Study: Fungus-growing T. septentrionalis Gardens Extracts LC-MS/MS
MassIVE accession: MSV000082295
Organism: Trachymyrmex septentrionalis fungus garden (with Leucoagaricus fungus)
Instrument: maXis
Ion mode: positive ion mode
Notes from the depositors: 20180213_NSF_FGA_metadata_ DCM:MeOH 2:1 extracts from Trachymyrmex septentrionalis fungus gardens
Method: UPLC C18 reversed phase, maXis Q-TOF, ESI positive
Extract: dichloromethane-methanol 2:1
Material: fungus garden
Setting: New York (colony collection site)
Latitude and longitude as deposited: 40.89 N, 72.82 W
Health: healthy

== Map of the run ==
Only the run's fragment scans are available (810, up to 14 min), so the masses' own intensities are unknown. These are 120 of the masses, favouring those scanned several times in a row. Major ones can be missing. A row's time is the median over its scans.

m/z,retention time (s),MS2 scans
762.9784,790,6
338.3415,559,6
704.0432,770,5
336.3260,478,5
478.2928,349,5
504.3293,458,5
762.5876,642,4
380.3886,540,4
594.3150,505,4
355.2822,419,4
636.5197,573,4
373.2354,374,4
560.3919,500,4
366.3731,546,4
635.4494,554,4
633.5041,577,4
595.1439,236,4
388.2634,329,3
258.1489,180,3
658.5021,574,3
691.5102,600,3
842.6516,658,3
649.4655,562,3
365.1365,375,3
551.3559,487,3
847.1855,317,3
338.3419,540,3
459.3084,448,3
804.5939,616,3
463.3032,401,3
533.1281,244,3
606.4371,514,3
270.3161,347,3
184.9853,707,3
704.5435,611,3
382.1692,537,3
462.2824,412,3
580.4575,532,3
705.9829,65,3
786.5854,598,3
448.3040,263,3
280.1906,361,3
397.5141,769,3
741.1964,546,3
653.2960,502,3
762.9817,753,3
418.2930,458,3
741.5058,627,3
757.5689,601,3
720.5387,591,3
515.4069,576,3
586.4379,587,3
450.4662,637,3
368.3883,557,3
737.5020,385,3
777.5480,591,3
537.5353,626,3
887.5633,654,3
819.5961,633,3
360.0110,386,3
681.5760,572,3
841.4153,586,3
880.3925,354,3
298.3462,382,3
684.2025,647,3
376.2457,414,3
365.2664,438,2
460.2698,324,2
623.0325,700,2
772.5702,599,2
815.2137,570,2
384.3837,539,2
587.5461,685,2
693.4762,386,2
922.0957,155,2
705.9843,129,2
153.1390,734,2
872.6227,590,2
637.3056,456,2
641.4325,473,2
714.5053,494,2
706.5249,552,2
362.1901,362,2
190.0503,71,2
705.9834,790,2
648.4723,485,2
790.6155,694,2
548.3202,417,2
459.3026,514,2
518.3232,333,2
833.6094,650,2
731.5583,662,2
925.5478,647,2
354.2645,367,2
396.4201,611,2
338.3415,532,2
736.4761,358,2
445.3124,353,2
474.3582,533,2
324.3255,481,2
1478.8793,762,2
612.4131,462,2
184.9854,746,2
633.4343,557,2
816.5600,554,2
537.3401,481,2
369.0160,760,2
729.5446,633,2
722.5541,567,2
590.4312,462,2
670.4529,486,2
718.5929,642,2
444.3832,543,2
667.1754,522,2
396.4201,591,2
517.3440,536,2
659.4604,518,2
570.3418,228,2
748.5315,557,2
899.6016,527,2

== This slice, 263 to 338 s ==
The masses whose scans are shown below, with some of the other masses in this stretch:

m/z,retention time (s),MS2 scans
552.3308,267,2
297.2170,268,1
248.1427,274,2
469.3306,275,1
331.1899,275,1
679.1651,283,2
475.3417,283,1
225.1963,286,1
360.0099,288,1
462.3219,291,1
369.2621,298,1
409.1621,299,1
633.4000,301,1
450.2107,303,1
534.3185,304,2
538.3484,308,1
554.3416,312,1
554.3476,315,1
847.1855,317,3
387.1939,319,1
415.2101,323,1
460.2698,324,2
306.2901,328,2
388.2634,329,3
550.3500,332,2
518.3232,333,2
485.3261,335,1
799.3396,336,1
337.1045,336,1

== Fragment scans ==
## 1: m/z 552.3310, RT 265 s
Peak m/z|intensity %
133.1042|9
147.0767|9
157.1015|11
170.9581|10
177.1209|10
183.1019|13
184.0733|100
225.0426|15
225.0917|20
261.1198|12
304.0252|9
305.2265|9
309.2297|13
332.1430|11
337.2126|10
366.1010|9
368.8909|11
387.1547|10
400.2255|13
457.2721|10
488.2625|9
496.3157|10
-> Fragments with one fitting formula: 157.1015 C12H13+. No formula scored well. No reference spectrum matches.

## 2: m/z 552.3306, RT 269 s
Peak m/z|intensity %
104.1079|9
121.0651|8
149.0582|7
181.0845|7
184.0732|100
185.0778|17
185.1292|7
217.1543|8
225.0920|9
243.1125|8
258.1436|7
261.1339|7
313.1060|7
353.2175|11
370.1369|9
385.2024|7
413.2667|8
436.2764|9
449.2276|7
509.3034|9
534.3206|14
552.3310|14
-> Best ion formula, uncertain: C26H51NO9P+. Confidence 0.54.
Peaks:
  104.1079: C5H14NO+
  121.0651: C8H9O+
  184.0732: C5H15NO4P+
  225.0920: C15H13O2+
  261.1339: C12H21O6+
  313.1060: C11H22O8P+
  413.2667: C19H42O7P+
  449.2276: C21H38O8P+
  534.3206: C26H49NO8P+
  552.3310: precursor

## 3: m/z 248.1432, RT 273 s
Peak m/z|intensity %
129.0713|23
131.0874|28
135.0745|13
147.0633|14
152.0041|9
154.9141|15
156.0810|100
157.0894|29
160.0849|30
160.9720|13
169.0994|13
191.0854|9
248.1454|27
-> Tentative formulas, best first: C18H18N+ 0.71. Top candidate: [M+H]+ of C18H17N. Assuming C18H18N+: fragment formulas: 191.0854 C15H11+, 156.0810 C11H10N+. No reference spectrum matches.

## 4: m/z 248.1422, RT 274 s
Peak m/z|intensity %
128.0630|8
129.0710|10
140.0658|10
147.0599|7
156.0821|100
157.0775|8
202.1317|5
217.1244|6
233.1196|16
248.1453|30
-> Best ion formula, uncertain: C18H18N+. Confidence 0.64.
Peaks:
  129.0710: C10H9+
  156.0821: C11H10N+
  233.1196: C17H15N+•
  248.1453: precursor

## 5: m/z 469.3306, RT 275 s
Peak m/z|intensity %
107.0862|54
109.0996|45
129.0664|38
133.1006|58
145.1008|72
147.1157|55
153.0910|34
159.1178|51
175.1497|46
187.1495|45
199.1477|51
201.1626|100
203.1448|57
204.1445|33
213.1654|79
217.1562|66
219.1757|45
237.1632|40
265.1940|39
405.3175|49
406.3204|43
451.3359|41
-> The ion is C30H45O4+. Confidence 1.00.
Peaks:
  107.0862: C8H11+
  133.1006: C10H13+
  145.1008: C11H13+
  147.1157: C11H15+
  153.0910: C9H13O2+
  159.1178: C12H15+
  175.1497: C13H19+
  187.1495: C14H19+
  199.1477: C15H19+
  201.1626: C15H21+
  203.1448: C14H19O+
  213.1654: C16H21+
  219.1757: C15H23O+
  237.1632: C18H21+
  265.1940: C20H25+
  405.3175: C29H41O+
  406.3204: C29H42O+•

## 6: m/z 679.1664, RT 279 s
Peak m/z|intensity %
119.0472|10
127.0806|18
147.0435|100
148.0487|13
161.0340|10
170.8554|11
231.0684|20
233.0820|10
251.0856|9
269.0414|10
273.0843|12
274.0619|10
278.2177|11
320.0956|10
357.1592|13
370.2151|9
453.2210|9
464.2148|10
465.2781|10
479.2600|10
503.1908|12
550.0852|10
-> Best ion formula, uncertain: C34H31O15+. A better scan would help confirm this.

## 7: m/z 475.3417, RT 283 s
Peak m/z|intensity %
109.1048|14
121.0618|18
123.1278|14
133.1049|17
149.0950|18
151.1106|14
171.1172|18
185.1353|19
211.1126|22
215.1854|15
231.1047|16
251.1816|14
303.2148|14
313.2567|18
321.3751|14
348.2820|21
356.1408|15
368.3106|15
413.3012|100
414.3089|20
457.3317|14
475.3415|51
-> Best ion formula, uncertain: C29H47O5+.

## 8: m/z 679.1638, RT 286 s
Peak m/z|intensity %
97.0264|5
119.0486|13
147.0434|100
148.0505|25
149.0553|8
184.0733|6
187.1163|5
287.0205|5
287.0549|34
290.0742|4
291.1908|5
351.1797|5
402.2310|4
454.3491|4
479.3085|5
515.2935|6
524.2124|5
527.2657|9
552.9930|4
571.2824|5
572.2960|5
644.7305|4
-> Likely formula C34H30O15 ([M+H]+, ion C34H31O15+). Confidence 0.78.
Peaks:
  119.0486: C8H7O+
  147.0434: C9H7O2+
  287.0549: C15H11O6+

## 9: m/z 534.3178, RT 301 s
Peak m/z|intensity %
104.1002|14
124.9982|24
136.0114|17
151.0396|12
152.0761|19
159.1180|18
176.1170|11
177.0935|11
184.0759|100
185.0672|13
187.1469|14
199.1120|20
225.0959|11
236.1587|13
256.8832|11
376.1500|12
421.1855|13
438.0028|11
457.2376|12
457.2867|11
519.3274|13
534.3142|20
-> Best ion formula, uncertain: C26H49NO8P+. Confidence 0.84.
Peaks:
  151.0396: C8H7O3+
  159.1180: C12H15+
  184.0759: C12H10NO+
  185.0672: C8H11NO4+•
  187.1469: C14H19+
  199.1120: C14H15O+
  376.1500: C16H27NO7P+
  421.1855: C18H32NO8P+•
  457.2376: C23H38O7P+
  534.3142: precursor

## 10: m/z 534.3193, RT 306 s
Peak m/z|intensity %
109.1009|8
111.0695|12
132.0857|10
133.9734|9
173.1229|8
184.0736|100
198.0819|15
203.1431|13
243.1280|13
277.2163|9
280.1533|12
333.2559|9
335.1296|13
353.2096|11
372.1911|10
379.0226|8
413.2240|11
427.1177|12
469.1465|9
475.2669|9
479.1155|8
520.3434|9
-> Best ion formula, uncertain: C26H49NO8P+. Confidence 0.59.
Peaks:
  109.1009: C8H13+
  184.0736: C5H15NO4P+
  203.1431: C14H19O+
  277.2163: C18H29O2+
  280.1533: C15H22NO4+

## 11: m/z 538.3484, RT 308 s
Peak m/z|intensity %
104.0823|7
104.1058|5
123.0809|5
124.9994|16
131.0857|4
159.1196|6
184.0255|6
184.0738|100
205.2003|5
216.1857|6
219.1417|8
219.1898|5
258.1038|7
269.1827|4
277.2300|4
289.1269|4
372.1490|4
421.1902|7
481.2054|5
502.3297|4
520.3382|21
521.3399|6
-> A weak lead: LPC 18:1;O, C26H52NO8P, [M+H]+. Confidence 0.54.
Peaks:
  123.0809: C8H11O+
  124.9994: C2H6O4P+
  131.0857: C10H11+
  184.0255: C7H6NO5+
  184.0738: C5H15NO4P+
  502.3297: C26H49NO6P+
  520.3382: C26H51NO7P+

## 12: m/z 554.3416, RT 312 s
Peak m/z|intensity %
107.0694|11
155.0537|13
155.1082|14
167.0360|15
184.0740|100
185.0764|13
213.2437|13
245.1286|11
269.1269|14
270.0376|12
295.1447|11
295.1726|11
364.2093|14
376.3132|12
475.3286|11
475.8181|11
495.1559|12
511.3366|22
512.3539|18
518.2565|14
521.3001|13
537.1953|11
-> Best ion formula, uncertain: C26H53NO9P+. A better scan would help confirm this. Confidence 0.64.
Peaks:
  107.0694: C4H11O3+
  184.0740: C5H15NO4P+
  245.1286: C12H22O3P+
  269.1269: C13H19NO5+•
  270.0376: C7H13NO8P+
  295.1447: C16H24O3P+
  511.3366: C25H52O8P+

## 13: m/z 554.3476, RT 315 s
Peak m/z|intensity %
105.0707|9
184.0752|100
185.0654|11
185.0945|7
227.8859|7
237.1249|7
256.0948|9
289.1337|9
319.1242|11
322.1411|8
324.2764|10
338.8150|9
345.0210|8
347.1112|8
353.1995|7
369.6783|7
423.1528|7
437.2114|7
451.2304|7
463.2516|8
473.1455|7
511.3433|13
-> Best ion formula, uncertain: C26H53NO9P+. A better scan would help confirm this. Confidence 0.71.
Peaks:
  105.0707: C8H9+
  184.0752: C12H10NO+
  185.0945: C6H18O4P+
  237.1249: C10H22O4P+
  256.0948: C8H19NO6P+
  322.1411: C13H25NO6P+
  511.3433: C25H52O8P+

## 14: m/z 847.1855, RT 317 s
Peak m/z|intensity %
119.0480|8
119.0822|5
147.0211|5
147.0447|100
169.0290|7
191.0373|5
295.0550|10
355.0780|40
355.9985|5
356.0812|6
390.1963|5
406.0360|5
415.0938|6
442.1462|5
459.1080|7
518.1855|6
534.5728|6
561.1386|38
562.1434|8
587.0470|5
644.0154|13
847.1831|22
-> [M+Na]+ of C43H36O17; a weak lead is CC(=O)OC1C(COC(=O)C=Cc2ccc(O)cc2)OC(Oc2c(-c3ccc(O)cc3)oc3cc(O)cc(O)c3c2=O)C(OC(=O)C=Cc2ccc(O)cc2)C1OC(C)=O or something close to it. Confidence 0.52.
Structure candidates for C43H36O17 [M+Na]+, most likely first:
  CC(=O)OC1C(COC(=O)C=Cc2ccc(O)cc2)OC(Oc2c(-c3ccc(O)cc3)oc3cc(O)cc(O)c3c2=O)C(OC(=O)C=Cc2ccc(O)cc2)C1OC(C)=O: 0.31
  CC(=O)OC1C(Oc2c(-c3ccc(O)cc3)oc3cc(O)cc(O)c3c2=O)OC(COC(=O)C=Cc2ccc(O)cc2)C(OC(=O)C=Cc2ccc(O)cc2)C1OC(C)=O: 0.25
  CC(=O)OCC1OC(Oc2c(-c3ccc(O)cc3)oc3cc(O)cc(O)c3c2=O)C(OC(=O)C=Cc2ccc(O)cc2)C(OC(C)=O)C1OC(=O)C=Cc1ccc(O)cc1: 0.10
  not listed: 0.34
Peaks:
  147.0447: C9H7O2+
  847.1831: precursor

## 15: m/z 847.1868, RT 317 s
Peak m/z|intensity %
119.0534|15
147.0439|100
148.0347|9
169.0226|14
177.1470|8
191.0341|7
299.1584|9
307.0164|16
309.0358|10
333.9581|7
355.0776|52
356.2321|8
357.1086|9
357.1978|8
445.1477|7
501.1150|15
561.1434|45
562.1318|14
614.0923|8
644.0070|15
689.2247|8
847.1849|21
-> [M+Na]+ of C43H36O17; a weak lead is CC(=O)OC1C(COC(=O)C=Cc2ccc(O)cc2)OC(Oc2c(-c3ccc(O)cc3)oc3cc(O)cc(O)c3c2=O)C(OC(=O)C=Cc2ccc(O)cc2)C1OC(C)=O or something close to it. Confidence 0.52. Likely class: Flavonoids. A better scan would help confirm this.
Structure candidates for C43H36O17 [M+Na]+, most likely first:
  CC(=O)OC1C(COC(=O)C=Cc2ccc(O)cc2)OC(Oc2c(-c3ccc(O)cc3)oc3cc(O)cc(O)c3c2=O)C(OC(=O)C=Cc2ccc(O)cc2)C1OC(C)=O: 0.28
  CC(=O)OC1C(Oc2c(-c3ccc(O)cc3)oc3cc(O)cc(O)c3c2=O)OC(COC(=O)C=Cc2ccc(O)cc2)C(OC(=O)C=Cc2ccc(O)cc2)C1OC(C)=O: 0.22
  CC(=O)OCC1OC(Oc2c(-c3ccc(O)cc3)oc3cc(O)cc(O)c3c2=O)C(OC(=O)C=Cc2ccc(O)cc2)C(OC(C)=O)C1OC(=O)C=Cc1ccc(O)cc1: 0.09
  not listed: 0.41
Peaks:
  147.0439: C9H7O2+
  191.0341: C10H7O4+
  357.1086: C21H18NaO4+
  847.1849: precursor

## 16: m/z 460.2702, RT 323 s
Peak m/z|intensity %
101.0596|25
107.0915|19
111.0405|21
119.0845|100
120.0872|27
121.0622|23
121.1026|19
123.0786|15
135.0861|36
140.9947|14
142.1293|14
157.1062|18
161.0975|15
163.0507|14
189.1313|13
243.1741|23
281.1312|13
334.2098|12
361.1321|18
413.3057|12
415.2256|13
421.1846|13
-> Best ion formula, uncertain: C26H38NO6+. A better scan would help confirm this. Much of the strong signal is not assigned to this ion.

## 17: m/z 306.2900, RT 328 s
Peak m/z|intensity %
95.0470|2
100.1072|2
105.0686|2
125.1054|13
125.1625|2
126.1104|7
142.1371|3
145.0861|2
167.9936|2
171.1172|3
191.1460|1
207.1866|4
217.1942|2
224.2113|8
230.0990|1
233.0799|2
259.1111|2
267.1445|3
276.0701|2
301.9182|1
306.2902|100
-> Best ion formula, uncertain: C19H36N3+.

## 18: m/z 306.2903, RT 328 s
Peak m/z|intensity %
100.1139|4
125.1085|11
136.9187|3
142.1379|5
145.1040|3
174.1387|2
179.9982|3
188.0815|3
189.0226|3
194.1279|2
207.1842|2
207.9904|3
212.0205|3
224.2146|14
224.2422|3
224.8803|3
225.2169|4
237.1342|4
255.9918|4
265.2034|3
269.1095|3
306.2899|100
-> Likely formula C19H35N3 ([M+H]+, ion C19H36N3+).

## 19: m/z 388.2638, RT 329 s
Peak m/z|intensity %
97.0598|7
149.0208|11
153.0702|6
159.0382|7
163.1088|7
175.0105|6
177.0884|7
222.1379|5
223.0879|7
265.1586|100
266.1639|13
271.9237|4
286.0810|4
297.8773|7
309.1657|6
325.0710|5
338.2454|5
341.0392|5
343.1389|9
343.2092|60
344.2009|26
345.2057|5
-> Likely formula C27H33NO ([M+H]+, ion C27H34NO+). A better scan would help confirm this. Confidence 0.73.
Structure candidates for C27H33NO [M+H]+, most likely first:
  CN(C)Cc1cc(C(C)(C)c2ccccc2)cc(C(C)(C)c2ccccc2)c1O (in silico): 0.11
  CN(C)Cc1cc(C(C)(C)c2ccccc2)c(O)c(C(C)(C)c2ccccc2)c1 (in silico): 0.03
  not listed: 0.86
Peaks:
  153.0702: C12H9+
  265.1586: C19H21O+
  344.2009: C24H26NO+

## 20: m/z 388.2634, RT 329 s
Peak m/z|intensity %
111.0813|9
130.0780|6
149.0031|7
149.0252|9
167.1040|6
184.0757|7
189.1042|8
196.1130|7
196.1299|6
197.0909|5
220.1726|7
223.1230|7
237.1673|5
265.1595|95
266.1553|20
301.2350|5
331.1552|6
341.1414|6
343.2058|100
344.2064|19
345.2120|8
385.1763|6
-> Best ion formula, uncertain: C27H34NO+. Confidence 0.54.
Structure candidates for C27H33NO [M+H]+, most likely first:
  5-(dimethylamino)-4,4-dimethyl-1,1,5-triphenylpentan-1-ol, CN(C)C(c1ccccc1)C(C)(C)CCC(O)(c1ccccc1)c1ccccc1: 0.29
  not listed: 0.71
Peaks:
  111.0813: C7H11O+
  184.0757: C12H10NO+
  196.1130: C14H14N+
  265.1595: C19H21O+
  266.1553: C18H20NO+
  343.2058: C25H27O+

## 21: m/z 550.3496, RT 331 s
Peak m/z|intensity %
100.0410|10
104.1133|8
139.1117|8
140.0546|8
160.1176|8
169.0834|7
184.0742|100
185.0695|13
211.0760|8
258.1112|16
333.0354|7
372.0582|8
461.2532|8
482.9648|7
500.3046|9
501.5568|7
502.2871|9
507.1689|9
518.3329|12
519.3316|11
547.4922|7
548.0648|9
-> Best ion formula, uncertain: C27H53NO8P+. Confidence 0.81.
Peaks:
  139.1117: C9H15O+
  140.0546: C3H10NO5+
  184.0742: C5H15NO4P+
  185.0695: C8H11NO4+•
  211.0760: C14H11O2+

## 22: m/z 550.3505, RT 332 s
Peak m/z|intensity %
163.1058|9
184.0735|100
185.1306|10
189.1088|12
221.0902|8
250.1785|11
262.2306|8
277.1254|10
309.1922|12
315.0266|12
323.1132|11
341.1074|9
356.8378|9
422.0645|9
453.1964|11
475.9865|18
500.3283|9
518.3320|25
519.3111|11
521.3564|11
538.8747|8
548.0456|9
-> Best ion formula, uncertain: C27H53NO8P+. Confidence 0.81.
Peaks:
  184.0735: C5H15NO4P+
  250.1785: C15H24NO2+
  519.3111: C26H48O8P+

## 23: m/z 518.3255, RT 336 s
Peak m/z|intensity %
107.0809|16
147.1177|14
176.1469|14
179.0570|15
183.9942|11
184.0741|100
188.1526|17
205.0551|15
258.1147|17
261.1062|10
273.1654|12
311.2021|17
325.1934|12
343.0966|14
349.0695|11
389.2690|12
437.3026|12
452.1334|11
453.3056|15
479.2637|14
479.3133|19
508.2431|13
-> A weak lead: LPC 18:3, C26H48NO7P, [M+H]+. A better scan would help confirm this. Confidence 0.67.
Peaks:
  147.1177: C11H15+
  179.0570: C9H9NO3+•
  184.0741: C5H15NO4P+
  258.1147: C15H16NO3+
  273.1654: C21H21+
  325.1934: C18H30O3P+
  389.2690: C24H37O4+
  437.3026: C22H46O6P+
  479.3133: C24H48O7P+

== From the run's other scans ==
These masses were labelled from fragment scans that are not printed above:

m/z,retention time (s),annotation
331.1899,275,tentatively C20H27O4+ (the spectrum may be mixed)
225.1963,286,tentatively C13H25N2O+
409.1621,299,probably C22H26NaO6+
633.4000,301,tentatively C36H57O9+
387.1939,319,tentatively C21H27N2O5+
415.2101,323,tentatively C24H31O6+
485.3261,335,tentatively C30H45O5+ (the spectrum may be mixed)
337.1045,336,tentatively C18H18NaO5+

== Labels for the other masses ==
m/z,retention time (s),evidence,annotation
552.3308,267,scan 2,tentatively C26H51NO9P+
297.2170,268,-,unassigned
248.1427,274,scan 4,tentatively C18H18N+
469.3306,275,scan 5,C30H45O4+
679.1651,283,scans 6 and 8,probably C34H30O15 [M+H]+
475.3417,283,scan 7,tentatively C29H47O5+
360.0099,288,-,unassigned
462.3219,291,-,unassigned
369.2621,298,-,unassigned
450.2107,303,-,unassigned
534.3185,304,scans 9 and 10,tentatively C26H49NO8P+
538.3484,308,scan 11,"tentatively LPC 18:1;O, C26H52NO8P [M+H]+"
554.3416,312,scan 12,tentatively C26H53NO9P+
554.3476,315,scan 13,tentatively C26H53NO9P+
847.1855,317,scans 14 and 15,"tentatively CC(=O)OC1C(COC(=O)C=Cc2ccc(O)cc2)OC(Oc2c(-c3ccc(O)cc3)oc3cc(O)cc(O)c3c2=O)C(OC(=O)C=Cc2ccc(O)cc2)C1OC(C)=O or an isomer, C43H36O17 [M+Na]+"
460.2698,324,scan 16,tentatively C26H38NO6+ (the spectrum may be mixed)
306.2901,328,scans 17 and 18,probably C19H35N3 [M+H]+
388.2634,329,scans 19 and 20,probably C27H33NO [M+H]+
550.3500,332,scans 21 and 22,tentatively C27H53NO8P+
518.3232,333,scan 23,"tentatively LPC 18:3, C26H48NO7P [M+H]+"
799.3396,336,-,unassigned